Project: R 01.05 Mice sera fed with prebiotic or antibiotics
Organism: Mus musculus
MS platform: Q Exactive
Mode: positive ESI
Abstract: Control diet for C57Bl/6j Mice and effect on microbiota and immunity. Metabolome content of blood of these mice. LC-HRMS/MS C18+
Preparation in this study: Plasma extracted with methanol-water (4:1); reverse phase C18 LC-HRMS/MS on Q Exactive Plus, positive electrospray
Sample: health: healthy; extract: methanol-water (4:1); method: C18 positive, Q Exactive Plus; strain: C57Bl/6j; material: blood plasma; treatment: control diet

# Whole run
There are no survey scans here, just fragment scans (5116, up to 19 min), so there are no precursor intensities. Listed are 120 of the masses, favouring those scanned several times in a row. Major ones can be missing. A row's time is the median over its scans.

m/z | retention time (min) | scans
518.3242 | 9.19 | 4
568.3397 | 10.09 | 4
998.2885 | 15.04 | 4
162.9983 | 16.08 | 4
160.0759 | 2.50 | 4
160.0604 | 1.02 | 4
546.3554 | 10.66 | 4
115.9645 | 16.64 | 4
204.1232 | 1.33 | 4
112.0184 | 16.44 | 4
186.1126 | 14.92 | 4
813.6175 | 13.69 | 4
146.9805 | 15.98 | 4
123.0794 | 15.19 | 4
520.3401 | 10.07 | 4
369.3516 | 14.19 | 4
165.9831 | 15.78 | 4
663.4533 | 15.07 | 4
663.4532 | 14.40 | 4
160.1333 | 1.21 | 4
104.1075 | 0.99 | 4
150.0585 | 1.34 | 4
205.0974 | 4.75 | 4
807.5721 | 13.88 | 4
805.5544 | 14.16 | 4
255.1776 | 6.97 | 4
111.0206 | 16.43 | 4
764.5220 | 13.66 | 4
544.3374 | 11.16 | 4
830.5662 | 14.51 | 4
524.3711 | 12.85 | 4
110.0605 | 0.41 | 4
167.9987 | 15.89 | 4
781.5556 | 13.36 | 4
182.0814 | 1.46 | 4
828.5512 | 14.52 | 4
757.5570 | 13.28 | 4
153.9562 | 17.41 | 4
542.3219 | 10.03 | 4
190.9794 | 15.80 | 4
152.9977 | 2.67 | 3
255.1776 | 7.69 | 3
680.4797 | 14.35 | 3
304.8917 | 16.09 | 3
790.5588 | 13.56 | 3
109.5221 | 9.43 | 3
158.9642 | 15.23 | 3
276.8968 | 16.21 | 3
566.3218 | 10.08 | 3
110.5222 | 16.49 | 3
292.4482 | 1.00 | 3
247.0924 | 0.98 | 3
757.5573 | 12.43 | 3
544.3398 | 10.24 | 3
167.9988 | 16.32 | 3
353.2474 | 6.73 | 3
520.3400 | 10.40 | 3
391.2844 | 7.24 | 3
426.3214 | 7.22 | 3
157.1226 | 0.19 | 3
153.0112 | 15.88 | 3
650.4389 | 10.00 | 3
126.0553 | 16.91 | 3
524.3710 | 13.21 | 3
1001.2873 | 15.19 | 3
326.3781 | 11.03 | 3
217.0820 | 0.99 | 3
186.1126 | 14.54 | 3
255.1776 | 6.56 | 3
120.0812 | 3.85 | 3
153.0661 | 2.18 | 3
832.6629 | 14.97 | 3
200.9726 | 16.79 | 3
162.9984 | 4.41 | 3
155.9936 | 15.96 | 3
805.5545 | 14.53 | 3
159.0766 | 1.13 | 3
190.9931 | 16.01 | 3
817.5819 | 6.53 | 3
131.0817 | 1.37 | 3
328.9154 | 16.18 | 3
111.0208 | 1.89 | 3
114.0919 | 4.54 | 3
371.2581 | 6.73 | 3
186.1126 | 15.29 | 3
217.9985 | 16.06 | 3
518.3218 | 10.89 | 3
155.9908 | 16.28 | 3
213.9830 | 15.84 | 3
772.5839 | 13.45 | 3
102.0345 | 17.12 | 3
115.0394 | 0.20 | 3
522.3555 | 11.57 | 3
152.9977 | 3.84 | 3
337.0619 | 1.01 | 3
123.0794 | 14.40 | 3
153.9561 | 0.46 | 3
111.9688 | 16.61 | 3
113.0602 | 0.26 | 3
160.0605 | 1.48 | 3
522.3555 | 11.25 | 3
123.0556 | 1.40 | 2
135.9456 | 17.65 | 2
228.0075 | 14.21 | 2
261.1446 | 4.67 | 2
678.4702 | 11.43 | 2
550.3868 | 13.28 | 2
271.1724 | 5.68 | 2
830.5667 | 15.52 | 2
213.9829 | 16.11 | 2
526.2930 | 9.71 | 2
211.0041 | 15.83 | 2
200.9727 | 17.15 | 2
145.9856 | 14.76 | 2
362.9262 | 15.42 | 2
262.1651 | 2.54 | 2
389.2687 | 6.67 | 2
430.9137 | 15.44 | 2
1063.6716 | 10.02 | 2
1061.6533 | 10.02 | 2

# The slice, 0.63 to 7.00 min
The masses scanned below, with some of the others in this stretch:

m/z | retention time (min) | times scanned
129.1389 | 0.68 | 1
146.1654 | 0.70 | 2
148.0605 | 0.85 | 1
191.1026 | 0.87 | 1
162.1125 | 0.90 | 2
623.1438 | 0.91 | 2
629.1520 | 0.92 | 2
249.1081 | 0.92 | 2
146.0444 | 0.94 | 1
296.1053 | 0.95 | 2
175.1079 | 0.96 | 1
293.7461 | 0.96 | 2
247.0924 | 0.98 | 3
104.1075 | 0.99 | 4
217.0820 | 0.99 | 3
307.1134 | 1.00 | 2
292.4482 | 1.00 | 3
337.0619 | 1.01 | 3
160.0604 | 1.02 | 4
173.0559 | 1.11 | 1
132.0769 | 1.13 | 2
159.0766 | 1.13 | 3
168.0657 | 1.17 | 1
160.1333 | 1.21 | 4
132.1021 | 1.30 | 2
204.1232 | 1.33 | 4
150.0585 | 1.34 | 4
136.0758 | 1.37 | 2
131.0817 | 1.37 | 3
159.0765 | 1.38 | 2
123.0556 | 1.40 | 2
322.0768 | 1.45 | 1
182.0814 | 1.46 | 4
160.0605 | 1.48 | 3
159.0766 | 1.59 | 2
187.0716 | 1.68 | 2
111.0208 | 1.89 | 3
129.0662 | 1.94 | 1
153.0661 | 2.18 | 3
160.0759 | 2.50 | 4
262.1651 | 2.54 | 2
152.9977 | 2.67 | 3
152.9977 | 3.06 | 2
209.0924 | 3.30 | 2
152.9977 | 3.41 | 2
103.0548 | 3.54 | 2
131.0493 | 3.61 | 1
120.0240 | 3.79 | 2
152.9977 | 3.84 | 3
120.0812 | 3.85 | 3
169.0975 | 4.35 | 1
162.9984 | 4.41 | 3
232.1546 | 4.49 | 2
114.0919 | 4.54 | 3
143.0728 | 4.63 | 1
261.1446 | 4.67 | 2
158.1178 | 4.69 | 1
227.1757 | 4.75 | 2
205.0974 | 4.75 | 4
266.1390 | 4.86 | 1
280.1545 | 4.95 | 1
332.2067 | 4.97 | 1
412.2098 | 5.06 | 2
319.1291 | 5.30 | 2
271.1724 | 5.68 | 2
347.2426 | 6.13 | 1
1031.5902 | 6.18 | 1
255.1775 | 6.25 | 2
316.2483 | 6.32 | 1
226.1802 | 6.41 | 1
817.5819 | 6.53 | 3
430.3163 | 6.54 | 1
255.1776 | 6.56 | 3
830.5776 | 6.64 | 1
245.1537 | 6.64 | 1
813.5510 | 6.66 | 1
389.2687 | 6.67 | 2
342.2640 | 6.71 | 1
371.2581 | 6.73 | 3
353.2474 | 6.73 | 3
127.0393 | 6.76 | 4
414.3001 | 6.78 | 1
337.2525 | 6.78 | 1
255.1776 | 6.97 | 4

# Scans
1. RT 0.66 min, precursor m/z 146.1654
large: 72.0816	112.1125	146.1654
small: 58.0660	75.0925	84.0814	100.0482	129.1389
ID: [M+H]+ of spermidine (C7H19N3); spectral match. NCCCCNCCCN.
Assigned peaks:
58.0660 C3H8N+ (loss of C4H12N2)
72.0816 C4H10N+ from *CCCCN
75.0925 C3H11N2+ (loss of C4H9N)
129.1389 C7H17N2+ (loss of NH3)
146.1654 C7H20N3+ precursor

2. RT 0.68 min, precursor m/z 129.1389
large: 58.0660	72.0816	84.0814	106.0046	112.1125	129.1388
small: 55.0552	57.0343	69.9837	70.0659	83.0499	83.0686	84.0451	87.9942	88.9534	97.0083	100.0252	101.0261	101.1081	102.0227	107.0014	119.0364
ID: Appears at about the same time as scan 1, and the two masses fit one molecule, C7H19N3, as [M+H]+ there and [M+H-NH3]+ here. The ion is then C7H17N2+.
Assigned peaks:
55.0552 C4H7+ (loss of C3H10N2)
58.0660 C3H8N+ (loss of C4H9N)
72.0816 C4H10N+ (loss of C3H7N)
84.0814 C5H10N+ (loss of C2H7N)
112.1125 C7H14N+ (loss of NH3)
129.1388 C7H17N2+ precursor

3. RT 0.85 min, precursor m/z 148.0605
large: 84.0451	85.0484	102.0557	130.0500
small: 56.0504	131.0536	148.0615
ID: Level 2: glutamic acid | C5H9NO4 | [M+H]+ | NC(CCC(=O)O)C(=O)O.
Assigned peaks:
56.0504 C3H6N+ (loss of C2H4O4)
84.0451 C4H6NO+ (loss of CH2O2 + H2O)
102.0557 C4H8NO2+ (loss of CH2O2)
130.0500 C5H8NO3+ (loss of H2O)
148.0615 C5H10NO4+ precursor

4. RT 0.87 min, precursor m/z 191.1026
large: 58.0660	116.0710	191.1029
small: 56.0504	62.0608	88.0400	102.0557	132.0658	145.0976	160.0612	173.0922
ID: Likely formula C7H14N2O4 ([M+H]+, ion C7H15N2O4+). (p = 0.98). Likely class: Carboxylic acids and derivatives.
Assigned peaks:
56.0504 C3H6N+ (loss of C4H9NO4)
58.0660 C3H8N+ (loss of C4H7NO4)
102.0557 C4H8NO2+ (loss of C3H7NO2)
116.0710 C5H10NO2+ (loss of C2H5NO2)
132.0658 C5H10NO3+ (loss of C2H5NO)
160.0612 C6H10NO4+ (loss of CH5N)
173.0922 C7H13N2O3+ (loss of H2O)
191.1029 C7H15N2O4+ precursor

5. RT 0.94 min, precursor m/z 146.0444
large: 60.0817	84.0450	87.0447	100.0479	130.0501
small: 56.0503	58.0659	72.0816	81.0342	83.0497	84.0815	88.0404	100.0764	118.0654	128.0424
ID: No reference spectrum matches. No formula scored well. Low-mass fragments fit 130.0501 C5H8NO3+, 87.0447 C4H7O2+, 84.0450 C4H6NO+, 83.0497 C5H7O+, 56.0503 C3H6N+.

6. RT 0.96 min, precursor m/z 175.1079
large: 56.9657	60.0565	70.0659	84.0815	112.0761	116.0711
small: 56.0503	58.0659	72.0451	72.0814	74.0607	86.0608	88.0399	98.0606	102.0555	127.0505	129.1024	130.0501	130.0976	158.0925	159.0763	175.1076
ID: Likely formula C7H14N2O3 ([M+H]+, ion C7H15N2O3+). (p = 0.82). Likely class: Carboxylic acids and derivatives.
Assigned peaks:
70.0659 C4H8N+ (loss of C3H7NO3)
72.0451 C3H6NO+ (loss of C4H9NO2)
72.0814 C4H10N+ (loss of C3H5NO3)
84.0815 C5H10N+ (loss of C2H5NO3)
86.0608 C4H8NO+ (loss of C3H7NO2)
102.0555 C4H8NO2+ (loss of C3H7NO)
112.0761 C6H10NO+ (loss of CH5NO2)
116.0711 C5H10NO2+ (loss of C2H5NO)
130.0501 C5H8NO3+ (loss of C2H7N)
175.1076 C7H15N2O3+ precursor

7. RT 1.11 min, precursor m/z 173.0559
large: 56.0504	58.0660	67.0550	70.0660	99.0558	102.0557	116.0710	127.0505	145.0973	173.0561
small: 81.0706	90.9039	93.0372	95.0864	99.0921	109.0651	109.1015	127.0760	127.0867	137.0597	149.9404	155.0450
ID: Ion formula C6H9N2O4+; adduct and structure open. (p = 0.99).
Assigned peaks:
56.0504 C3H6N+ (loss of C3H3NO4)
58.0660 C3H8N+ (loss of C3HNO4)
67.0550 C5H7+ (loss of CH2N2O4)
70.0660 C4H8N+ (loss of C2HNO4)
99.0558 C4H7N2O+ (loss of C2H2O3)
102.0557 C4H8NO2+ (loss of C2HNO2)
127.0505 C5H7N2O2+ (loss of CH2O2)
155.0450 C6H7N2O3+ (loss of H2O)
173.0561 C6H9N2O4+ precursor
Chance of each structure for C6H8N2O4 [M+H]+:
2-(4-methyl-2,5-dioxoimidazolidin-1-yl)acetic acid, CC1NC(=O)N(CC(=O)O)C1=O: 27%
2-(2,3-dioxopiperazin-1-yl)acetic acid, O=C(O)CN1CCNC(=O)C1=O: 3%
none of these: 70%

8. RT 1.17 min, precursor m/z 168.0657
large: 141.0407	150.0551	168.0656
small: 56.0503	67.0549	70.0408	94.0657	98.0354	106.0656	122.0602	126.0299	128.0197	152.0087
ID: Likely formula C8H9NO3 ([M+H]+, ion C8H10NO3+). (p = 1.00). Likely class: Pyridines and derivatives.
Assigned peaks:
94.0657 C6H8N+ (loss of C2H2O3)
122.0602 C7H8NO+ (loss of CH2O2)
150.0551 C8H8NO2+ (loss of H2O)
168.0656 C8H10NO3+ precursor
Chance of each structure for C8H9NO3 [M+H]+:
Pyridoxal, Cc1ncc(CO)c(C=O)c1O: 42%
none of these: 58%

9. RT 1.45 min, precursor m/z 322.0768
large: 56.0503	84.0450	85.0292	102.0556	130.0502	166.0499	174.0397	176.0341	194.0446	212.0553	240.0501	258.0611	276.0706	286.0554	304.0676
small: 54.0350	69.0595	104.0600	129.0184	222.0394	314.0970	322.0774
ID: Likely formula C11H15NO10 ([M+H]+, ion C11H16NO10+). (p = 0.99). Likely class: Carboxylic acids and derivatives.
Assigned peaks:
54.0350 C3H4N+
56.0503 C3H6N+
84.0450 C4H6NO+
85.0292 C4H5O2+
102.0556 C4H8NO2+
129.0184 C5H5O4+ (loss of C6H11NO6)
130.0502 C5H8NO3+ (loss of C6H8O7)
166.0499 C8H8NO3+ (loss of C3H8O7)
174.0397 C6H8NO5+ (loss of C5H8O5)
176.0341 C9H6NO3+
212.0553 C9H10NO5+ (loss of C2H6O5)
258.0611 C10H12NO7+ (loss of CH2O2 + H2O)
304.0676 C11H14NO9+ (loss of H2O)
322.0774 C11H16NO10+ precursor
Chance of each structure for C11H15NO10 [M+H]+:
O=C(O)CCC(NC(=O)CC(O)(CC(=O)O)C(=O)O)C(=O)O: 37%
O=C(O)CCC(NC(=O)C(O)(CC(=O)O)CC(=O)O)C(=O)O: 11%
NC(CCC(=O)O)C(=O)OC(CC(=O)O)(CC(=O)O)C(=O)O: 6%
none of these: 46%

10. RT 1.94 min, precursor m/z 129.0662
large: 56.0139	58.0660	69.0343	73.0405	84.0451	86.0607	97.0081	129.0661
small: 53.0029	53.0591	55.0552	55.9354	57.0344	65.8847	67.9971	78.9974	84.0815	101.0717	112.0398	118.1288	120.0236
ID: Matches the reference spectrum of 5,6-dihydro thymine. Formula C5H8N2O2, ion [M+H]+, structure CC1CNC(=O)NC1=O. Compound class: Organoheterocyclic compounds > Diazines.
Assigned peaks:
56.0139 C2H2NO+ (loss of C3H7NO)
58.0660 C3H8N+ (loss of C2HNO2)
69.0343 C4H5O+ (loss of CH4N2O)
73.0405 C2H5N2O+ (loss of C3H4O)
84.0451 C4H6NO+ (loss of CH3NO)
86.0607 C4H8NO+ (loss of HNCO)
112.0398 C5H6NO2+ (loss of NH3)
129.0661 C5H9N2O2+ precursor

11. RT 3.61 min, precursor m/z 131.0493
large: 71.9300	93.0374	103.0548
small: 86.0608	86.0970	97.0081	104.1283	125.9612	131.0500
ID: Ion formula C9H7O+; adduct and structure open. (p = 0.98).
Assigned peaks:
103.0548 C8H7+ (loss of CO)
131.0500 C9H7O+ precursor
Chance of each structure for C9H8O2 [M+H-H2O]+:
Cinnamic acid, O=C(O)C=Cc1ccccc1: 40%
none of these: 60%

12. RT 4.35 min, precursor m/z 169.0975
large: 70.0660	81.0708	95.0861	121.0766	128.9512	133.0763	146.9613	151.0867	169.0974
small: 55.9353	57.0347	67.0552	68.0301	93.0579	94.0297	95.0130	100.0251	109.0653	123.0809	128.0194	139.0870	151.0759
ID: Ion formula C8H13N2O2+; adduct and structure open. (p = 0.93).
Assigned peaks:
57.0347 C3H5O+ (loss of C5H8N2O)
67.0552 C5H7+ (loss of C3H6N2O2)
70.0660 C4H8N+ (loss of C4H5NO2)
81.0708 C6H9+ (loss of C2H4N2O2)
94.0297 C5H4NO+ (loss of C3H9NO)
95.0130 C5H3O2+ (loss of C3H10N2)
95.0861 C7H11+ (loss of CH2N2O2)
109.0653 C7H9O+ (loss of CH4N2O)
121.0766 C7H9N2+ (loss of CH4O2)
133.0763 C8H9N2+ (loss of 2 H2O)
139.0870 C7H11N2O+ (loss of CH2O)
151.0867 C8H11N2O+ (loss of H2O)
169.0974 C8H13N2O2+ precursor
Chance of each structure for C8H12N2O2 [M+H]+:
Cyclo(-Ala-Pro), CC1N=C(O)C2CCCN2C1=O: 21%
2-[5-(2-hydroxyethyl)pyrazin-2-yl]ethanol, OCCc1cnc(CCO)cn1: 3%
none of these: 76%

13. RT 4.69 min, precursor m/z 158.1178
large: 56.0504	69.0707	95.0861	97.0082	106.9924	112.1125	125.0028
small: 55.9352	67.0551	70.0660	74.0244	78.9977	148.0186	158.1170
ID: Ion formula C8H16NO2+; adduct and structure open. (p = 0.99). Likely class: Carboxylic acids and derivatives.
Assigned peaks:
56.0504 C3H6N+ (loss of C5H10O2)
67.0551 C5H7+ (loss of C3H9NO2)
69.0707 C5H9+ (loss of C3H7NO2)
74.0244 C2H4NO2+ (loss of C6H12)
95.0861 C7H11+ (loss of CH5NO2)
112.1125 C7H14N+ (loss of CH2O2)
158.1170 C8H16NO2+ precursor
Chance of each structure for C8H15NO2 [M+H]+:
2-aminooct-5-enoic acid, CCC=CCCC(N)C(=O)O: 28%
5-propylpyrrolidine-2-carboxylic acid, CCCC1CCC(C(=O)O)N1: 4%
none of these: 68%

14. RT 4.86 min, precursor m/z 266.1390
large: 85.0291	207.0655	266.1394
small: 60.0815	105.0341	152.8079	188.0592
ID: Ion formula C14H20NO4+; adduct and structure open. (p = 1.00).
Assigned peaks:
60.0815 C3H10N+
85.0291 C4H5O2+ (loss of C10H15NO2)
105.0341 C7H5O+ (loss of C7H15NO3)
207.0655 C11H11O4+ (loss of C3H9N)
266.1394 C14H20NO4+ precursor

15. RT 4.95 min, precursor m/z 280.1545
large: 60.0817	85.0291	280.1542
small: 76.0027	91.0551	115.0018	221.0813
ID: Ion formula C15H22NO4+; adduct and structure open. (p = 1.00).
Assigned peaks:
60.0817 C3H10N+
85.0291 C4H5O2+ (loss of C11H17NO2)
91.0551 C7H7+ (loss of C8H15NO4)
280.1542 C15H22NO4+ precursor

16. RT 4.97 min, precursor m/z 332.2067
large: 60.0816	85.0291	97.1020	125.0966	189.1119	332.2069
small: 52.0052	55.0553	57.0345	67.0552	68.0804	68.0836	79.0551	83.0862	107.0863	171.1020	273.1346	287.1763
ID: Fragments are those of a acylcarnitine. Mass fits CAR 9:1;O2, C16H29NO6, as [M+H]+.
Assigned peaks:
55.0553 C4H7+
57.0345 C3H5O+
60.0816 C3H10N+
67.0552 C5H7+
83.0862 C6H11+
85.0291 C4H5O2+
97.1020 C7H13+
125.0966 C8H13O+
171.1020 C9H15O3+ (loss of C7H15NO3)
273.1346 C13H21O6+ (loss of C3H9N)
332.2069 C16H30NO6+ precursor

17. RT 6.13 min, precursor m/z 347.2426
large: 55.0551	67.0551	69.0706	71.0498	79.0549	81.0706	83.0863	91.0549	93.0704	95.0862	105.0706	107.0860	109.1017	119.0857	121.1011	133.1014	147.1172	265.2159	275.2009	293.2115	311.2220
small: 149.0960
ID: Likely formula C18H34O6 ([M+H]+, ion C18H35O6+). (p = 0.95).
Assigned peaks:
55.0551 C4H7+
67.0551 C5H7+
69.0706 C5H9+
71.0498 C4H7O+
79.0549 C6H7+
81.0706 C6H9+
83.0863 C6H11+
91.0549 C7H7+
93.0704 C7H9+
95.0862 C7H11+
105.0706 C8H9+
107.0860 C8H11+
109.1017 C8H13+
119.0857 C9H11+
121.1011 C9H13+
133.1014 C10H13+
147.1172 C11H15+
149.0960 C10H13O+
275.2009 C18H27O2+
293.2115 C18H29O3+ (loss of 3 H2O)
311.2220 C18H31O4+ (loss of 2 H2O)

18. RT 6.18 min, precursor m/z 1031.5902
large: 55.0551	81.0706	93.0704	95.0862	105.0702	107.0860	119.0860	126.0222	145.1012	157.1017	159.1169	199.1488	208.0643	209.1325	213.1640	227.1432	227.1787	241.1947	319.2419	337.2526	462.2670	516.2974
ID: Ion formula C52H91N2O14S2+; adduct and structure open. (p = 1.00). Likely class: Steroids and steroid derivatives.
Assigned peaks:
55.0551 C4H7+
81.0706 C6H9+
93.0704 C7H9+
95.0862 C7H11+
105.0702 C8H9+
107.0860 C8H11+
119.0860 C9H11+
126.0222 C2H8NO3S+
145.1012 C11H13+
157.1017 C12H13+
159.1169 C12H15+
199.1488 C15H19+
208.0643 C7H14NO4S+
213.1640 C16H21+
227.1432 C16H19O+
319.2419 C16H35N2O2S+
337.2526 C16H37N2O3S+
462.2670 C29H36NO4+

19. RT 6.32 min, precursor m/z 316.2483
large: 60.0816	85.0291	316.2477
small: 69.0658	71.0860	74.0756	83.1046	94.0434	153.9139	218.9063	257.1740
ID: Ion formula C17H34NO4+; adduct and structure open. (p = 1.00).
Assigned peaks:
60.0816 C3H10N+
71.0860 C5H11+
85.0291 C4H5O2+
316.2477 C17H34NO4+ precursor

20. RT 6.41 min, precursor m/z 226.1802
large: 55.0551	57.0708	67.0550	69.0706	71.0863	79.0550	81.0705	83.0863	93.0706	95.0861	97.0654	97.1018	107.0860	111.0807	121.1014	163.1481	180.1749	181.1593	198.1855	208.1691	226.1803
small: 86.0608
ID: Ion formula C13H24NO2+; adduct and structure open. (p = 1.00).
Assigned peaks:
55.0551 C4H7+ (loss of C9H17NO2)
57.0708 C4H9+ (loss of C9H15NO2)
67.0550 C5H7+ (loss of C8H17NO2)
69.0706 C5H9+ (loss of C8H15NO2)
71.0863 C5H11+ (loss of C8H13NO2)
79.0550 C6H7+ (loss of C7H17NO2)
81.0705 C6H9+ (loss of C7H15NO2)
83.0863 C6H11+ (loss of C7H13NO2)
86.0608 C4H8NO+ (loss of C9H16O)
93.0706 C7H9+ (loss of C6H15NO2)
95.0861 C7H11+ (loss of C6H13NO2)
97.0654 C6H9O+ (loss of C7H15NO)
97.1018 C7H13+ (loss of C6H11NO2)
107.0860 C8H11+ (loss of C5H13NO2)
111.0807 C7H11O+ (loss of C6H13NO)
121.1014 C9H13+ (loss of C4H11NO2)
163.1481 C12H19+ (loss of CH5NO2)
180.1749 C12H22N+ (loss of CH2O2)
181.1593 C12H21O+ (loss of CH3NO)
198.1855 C12H24NO+ (loss of CO)
226.1803 C13H24NO2+ precursor

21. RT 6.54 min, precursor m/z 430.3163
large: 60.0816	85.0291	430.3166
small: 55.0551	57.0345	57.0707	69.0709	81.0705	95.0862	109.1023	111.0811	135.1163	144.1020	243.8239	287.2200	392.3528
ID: [M+H]+ of CAR 16:1;O2, C23H43NO6 (rule-based lipid annotation).
Assigned peaks:
55.0551 C4H7+
60.0816 C3H10N+
81.0705 C6H9+
85.0291 C4H5O2+
430.3166 C23H44NO6+ precursor

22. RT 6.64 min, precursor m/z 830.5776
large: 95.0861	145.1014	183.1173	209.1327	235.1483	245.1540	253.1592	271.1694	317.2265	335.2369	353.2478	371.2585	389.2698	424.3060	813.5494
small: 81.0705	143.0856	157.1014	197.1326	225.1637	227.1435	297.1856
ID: Tentatively 7-Ketodeoxycholic acid, CC(CCC(=O)O)C1CCC2C3C(=O)CC4CC(O)CCC4(C)C3CC(O)C12C (C24H38O5, [2M+NH4]+). This ion alone may not settle the call. (p = 0.60).
Assigned peaks:
81.0705 C6H9+
95.0861 C7H11+
143.0856 C11H11+
145.1014 C11H13+
157.1014 C12H13+
183.1173 C14H15+
197.1326 C15H17+
209.1327 C16H17+
227.1435 C16H19O+
235.1483 C18H19+
245.1540 C16H21O2+
253.1592 C18H21O+
297.1856 C20H25O2+
353.2478 C24H33O2+
371.2585 C24H35O3+
389.2698 C24H37O4+

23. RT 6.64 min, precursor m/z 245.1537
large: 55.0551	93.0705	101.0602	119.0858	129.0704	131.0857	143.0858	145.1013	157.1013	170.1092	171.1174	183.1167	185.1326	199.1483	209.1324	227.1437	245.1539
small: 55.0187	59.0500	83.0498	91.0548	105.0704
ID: Ion formula C16H21O2+; adduct and structure open. (p = 0.99).
Assigned peaks:
55.0187 C3H3O+ (loss of C13H18O)
55.0551 C4H7+ (loss of C12H14O2)
59.0500 C3H7O+ (loss of C13H14O)
83.0498 C5H7O+ (loss of C11H14O)
91.0548 C7H7+ (loss of C9H14O2)
93.0705 C7H9+ (loss of C9H12O2)
101.0602 C5H9O2+ (loss of C11H12)
105.0704 C8H9+ (loss of C8H12O2)
119.0858 C9H11+ (loss of C7H10O2)
129.0704 C10H9+ (loss of C6H12O2)
131.0857 C10H11+ (loss of C6H10O2)
143.0858 C11H11+ (loss of C5H10O2)
145.1013 C11H13+ (loss of C5H8O2)
157.1013 C12H13+ (loss of C4H8O2)
170.1092 C13H14+•
171.1174 C13H15+ (loss of C3H6O2)
183.1167 C14H15+ (loss of C2H6O2)
185.1326 C14H17+ (loss of C2H4O2)
199.1483 C15H19+ (loss of CH2O2)
227.1437 C16H19O+ (loss of H2O)
245.1539 C16H21O2+ precursor

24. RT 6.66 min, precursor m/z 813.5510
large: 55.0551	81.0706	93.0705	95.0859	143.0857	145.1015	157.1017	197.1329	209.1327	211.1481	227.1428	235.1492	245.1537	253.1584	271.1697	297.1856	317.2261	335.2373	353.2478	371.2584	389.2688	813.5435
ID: Comes out with scan 22, and the two masses fit one molecule, C24H38O5, as [2M+NH4]+ there and [2M+H]+ here. The ion is then C48H77O10+.
Assigned peaks:
55.0551 C4H7+
81.0706 C6H9+
93.0705 C7H9+
95.0859 C7H11+
143.0857 C11H11+
145.1015 C11H13+
157.1017 C12H13+
197.1329 C15H17+
209.1327 C16H17+
235.1492 C18H19+
271.1697 C18H23O2+
297.1856 C20H25O2+
335.2373 C24H31O+
353.2478 C24H33O2+
371.2584 C24H35O3+

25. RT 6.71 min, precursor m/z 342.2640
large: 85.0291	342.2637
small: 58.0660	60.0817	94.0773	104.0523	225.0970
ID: Ion formula C19H36NO4+; adduct and structure open. (p = 1.00). Likely class: Fatty Acyls.
Assigned peaks:
58.0660 C3H8N+
60.0817 C3H10N+
85.0291 C4H5O2+
342.2637 C19H36NO4+ precursor

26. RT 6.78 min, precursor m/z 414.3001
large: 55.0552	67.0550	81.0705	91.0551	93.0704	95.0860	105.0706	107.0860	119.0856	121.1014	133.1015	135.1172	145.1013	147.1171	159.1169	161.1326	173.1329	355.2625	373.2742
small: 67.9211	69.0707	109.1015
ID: Ion formula C26H40NO3+; adduct and structure open. (p = 0.97). Likely class: Steroids and steroid derivatives.
Assigned peaks:
55.0552 C4H7+
67.0550 C5H7+
69.0707 C5H9+
81.0705 C6H9+
91.0551 C7H7+
93.0704 C7H9+
95.0860 C7H11+
105.0706 C8H9+
107.0860 C8H11+
109.1015 C8H13+
119.0856 C9H11+
121.1014 C9H13+
133.1015 C10H13+
135.1172 C10H15+
145.1013 C11H13+
147.1171 C11H15+
159.1169 C12H15+
161.1326 C12H17+
173.1329 C13H17+
373.2742 C24H37O3+ (loss of C2H3N)

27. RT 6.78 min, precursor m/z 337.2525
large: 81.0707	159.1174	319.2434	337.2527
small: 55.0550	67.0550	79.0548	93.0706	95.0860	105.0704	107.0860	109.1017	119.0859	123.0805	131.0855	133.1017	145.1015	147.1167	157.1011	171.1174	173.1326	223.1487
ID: Ion formula C24H33O+; adduct and structure open. Possibly formed in the source. (p = 0.94).
Assigned peaks:
55.0550 C4H7+
67.0550 C5H7+
79.0548 C6H7+
81.0707 C6H9+
93.0706 C7H9+
95.0860 C7H11+
105.0704 C8H9+
107.0860 C8H11+
109.1017 C8H13+
119.0859 C9H11+
123.0805 C8H11O+
131.0855 C10H11+
133.1017 C10H13+
145.1015 C11H13+ (loss of C13H20O)
147.1167 C11H15+ (loss of C13H18O)
157.1011 C12H13+ (loss of C12H20O)
159.1174 C12H15+ (loss of C12H18O)
171.1174 C13H15+ (loss of C11H18O)
173.1326 C13H17+ (loss of C11H16O)
223.1487 C17H19+ (loss of C7H14O)
319.2434 C24H31+ (loss of H2O)
337.2527 C24H33O+ precursor

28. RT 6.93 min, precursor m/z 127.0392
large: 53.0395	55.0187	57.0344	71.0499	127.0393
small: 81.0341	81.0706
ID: Ion formula C6H7O3+; adduct and structure open. (p = 1.00). Likely class: Pyrans.
Assigned peaks:
53.0395 C4H5+ (loss of C2H2O3)
55.0187 C3H3O+ (loss of C3H4O2)
57.0344 C3H5O+ (loss of C3H2O2)
71.0499 C4H7O+ (loss of C2O2)
81.0341 C5H5O+ (loss of CH2O2)
127.0393 C6H7O3+ precursor

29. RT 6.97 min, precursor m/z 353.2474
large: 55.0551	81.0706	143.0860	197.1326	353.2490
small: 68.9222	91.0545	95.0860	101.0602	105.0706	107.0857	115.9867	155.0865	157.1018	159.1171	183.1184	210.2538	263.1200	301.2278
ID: Ion formula C24H33O2+; adduct and structure open. (p = 0.97). Likely class: Steroids and steroid derivatives. Possibly formed in the source.
Assigned peaks:
55.0551 C4H7+
81.0706 C6H9+
91.0545 C7H7+
95.0860 C7H11+
101.0602 C5H9O2+
105.0706 C8H9+
107.0857 C8H11+
143.0860 C11H11+
155.0865 C12H11+ (loss of C12H22O2)
157.1018 C12H13+ (loss of C12H20O2)
159.1171 C12H15+ (loss of C12H18O2)
183.1184 C14H15+ (loss of C10H18O2)
197.1326 C15H17+ (loss of C9H16O2)
353.2490 C24H33O2+ precursor

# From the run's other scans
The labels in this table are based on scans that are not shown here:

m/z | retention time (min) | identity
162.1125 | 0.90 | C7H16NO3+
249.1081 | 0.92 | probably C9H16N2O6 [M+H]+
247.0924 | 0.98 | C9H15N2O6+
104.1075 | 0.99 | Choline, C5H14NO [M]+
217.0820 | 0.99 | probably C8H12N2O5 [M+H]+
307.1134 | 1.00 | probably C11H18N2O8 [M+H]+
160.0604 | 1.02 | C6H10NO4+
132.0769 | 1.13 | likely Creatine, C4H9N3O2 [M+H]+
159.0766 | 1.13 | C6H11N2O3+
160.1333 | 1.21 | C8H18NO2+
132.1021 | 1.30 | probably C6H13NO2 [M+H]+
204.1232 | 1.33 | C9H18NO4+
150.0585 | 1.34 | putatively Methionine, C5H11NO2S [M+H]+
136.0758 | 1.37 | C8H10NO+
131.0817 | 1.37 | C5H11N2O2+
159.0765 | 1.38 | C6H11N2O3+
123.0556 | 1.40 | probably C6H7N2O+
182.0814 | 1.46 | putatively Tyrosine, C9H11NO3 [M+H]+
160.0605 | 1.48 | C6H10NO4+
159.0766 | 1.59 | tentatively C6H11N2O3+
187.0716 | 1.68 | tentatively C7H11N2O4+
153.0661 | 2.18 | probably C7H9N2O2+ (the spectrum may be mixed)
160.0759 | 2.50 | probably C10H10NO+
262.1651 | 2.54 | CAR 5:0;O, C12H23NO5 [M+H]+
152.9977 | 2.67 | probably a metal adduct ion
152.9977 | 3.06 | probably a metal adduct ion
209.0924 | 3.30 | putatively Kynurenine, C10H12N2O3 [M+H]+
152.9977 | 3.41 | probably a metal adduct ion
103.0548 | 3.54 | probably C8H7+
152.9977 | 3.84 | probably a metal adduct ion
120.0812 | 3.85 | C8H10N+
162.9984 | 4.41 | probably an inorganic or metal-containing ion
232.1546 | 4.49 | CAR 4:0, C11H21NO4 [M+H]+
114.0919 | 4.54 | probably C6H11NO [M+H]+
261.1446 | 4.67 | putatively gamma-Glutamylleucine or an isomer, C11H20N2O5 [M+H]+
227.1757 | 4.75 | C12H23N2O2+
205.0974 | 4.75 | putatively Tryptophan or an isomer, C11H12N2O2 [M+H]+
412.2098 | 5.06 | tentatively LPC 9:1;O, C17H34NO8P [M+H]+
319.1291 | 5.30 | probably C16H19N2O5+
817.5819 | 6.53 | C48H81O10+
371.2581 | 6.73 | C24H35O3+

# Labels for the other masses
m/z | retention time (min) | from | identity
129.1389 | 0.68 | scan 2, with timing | probably [M+H-NH3]+ of the molecule that gives 146.1654 (putatively spermidine)
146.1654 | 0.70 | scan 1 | putatively spermidine, C7H19N3 [M+H]+
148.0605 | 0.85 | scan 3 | putatively glutamic acid, C5H9NO4 [M+H]+
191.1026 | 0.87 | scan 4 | probably C7H14N2O4 [M+H]+
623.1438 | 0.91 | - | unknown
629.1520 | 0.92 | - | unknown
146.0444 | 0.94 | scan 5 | unknown
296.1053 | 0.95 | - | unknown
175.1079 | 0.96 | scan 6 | probably C7H14N2O3 [M+H]+
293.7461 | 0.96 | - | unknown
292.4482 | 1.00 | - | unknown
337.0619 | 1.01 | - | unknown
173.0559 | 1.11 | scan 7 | C6H9N2O4+
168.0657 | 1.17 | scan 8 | probably C8H9NO3 [M+H]+
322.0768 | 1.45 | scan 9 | probably C11H15NO10 [M+H]+
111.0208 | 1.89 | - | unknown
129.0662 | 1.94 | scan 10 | putatively 5,6-dihydro thymine, C5H8N2O2 [M+H]+
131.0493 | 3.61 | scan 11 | C9H7O+
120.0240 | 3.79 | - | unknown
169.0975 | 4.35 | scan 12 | C8H13N2O2+
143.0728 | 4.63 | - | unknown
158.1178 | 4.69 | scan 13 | C8H16NO2+
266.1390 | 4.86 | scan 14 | C14H20NO4+
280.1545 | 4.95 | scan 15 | C15H22NO4+
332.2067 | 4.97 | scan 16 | CAR 9:1;O2, C16H29NO6 [M+H]+
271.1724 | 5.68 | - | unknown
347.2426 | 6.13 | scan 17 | probably C18H34O6 [M+H]+
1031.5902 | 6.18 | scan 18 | C52H91N2O14S2+
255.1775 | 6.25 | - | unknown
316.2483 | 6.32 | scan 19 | C17H34NO4+
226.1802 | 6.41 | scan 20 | C13H24NO2+
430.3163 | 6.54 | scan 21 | CAR 16:1;O2, C23H43NO6 [M+H]+
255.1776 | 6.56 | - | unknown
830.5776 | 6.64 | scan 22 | tentatively 7-Ketodeoxycholic acid, C24H38O5 [2M+NH4]+
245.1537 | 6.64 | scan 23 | C16H21O2+
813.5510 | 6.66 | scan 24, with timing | probably [2M+H]+ of the molecule that gives 830.5776 (tentatively 7-Ketodeoxycholic acid)
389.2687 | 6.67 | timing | probably [M+H-H2O]+ of the molecule that gives 830.5776 (tentatively 7-Ketodeoxycholic acid)
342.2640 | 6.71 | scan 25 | C19H36NO4+
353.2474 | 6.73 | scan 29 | C24H33O2+
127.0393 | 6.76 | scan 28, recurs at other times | C6H7O3+ (perhaps background, or a peak's tail)
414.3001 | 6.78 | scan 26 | C26H40NO3+
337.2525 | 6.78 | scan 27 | C24H33O+
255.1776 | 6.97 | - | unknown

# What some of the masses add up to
- At 0.70 min, 2 masses probably come from one molecule, putatively spermidine (C7H19N3): 146.1654 [M+H]+ and 129.1389 [M+H-NH3]+.
- At 6.64 min, 3 masses probably come from one molecule, tentatively 7-Ketodeoxycholic acid (C24H38O5): 830.5776 [2M+NH4]+, 389.2687 [M+H-H2O]+ and 813.5510 [2M+H]+.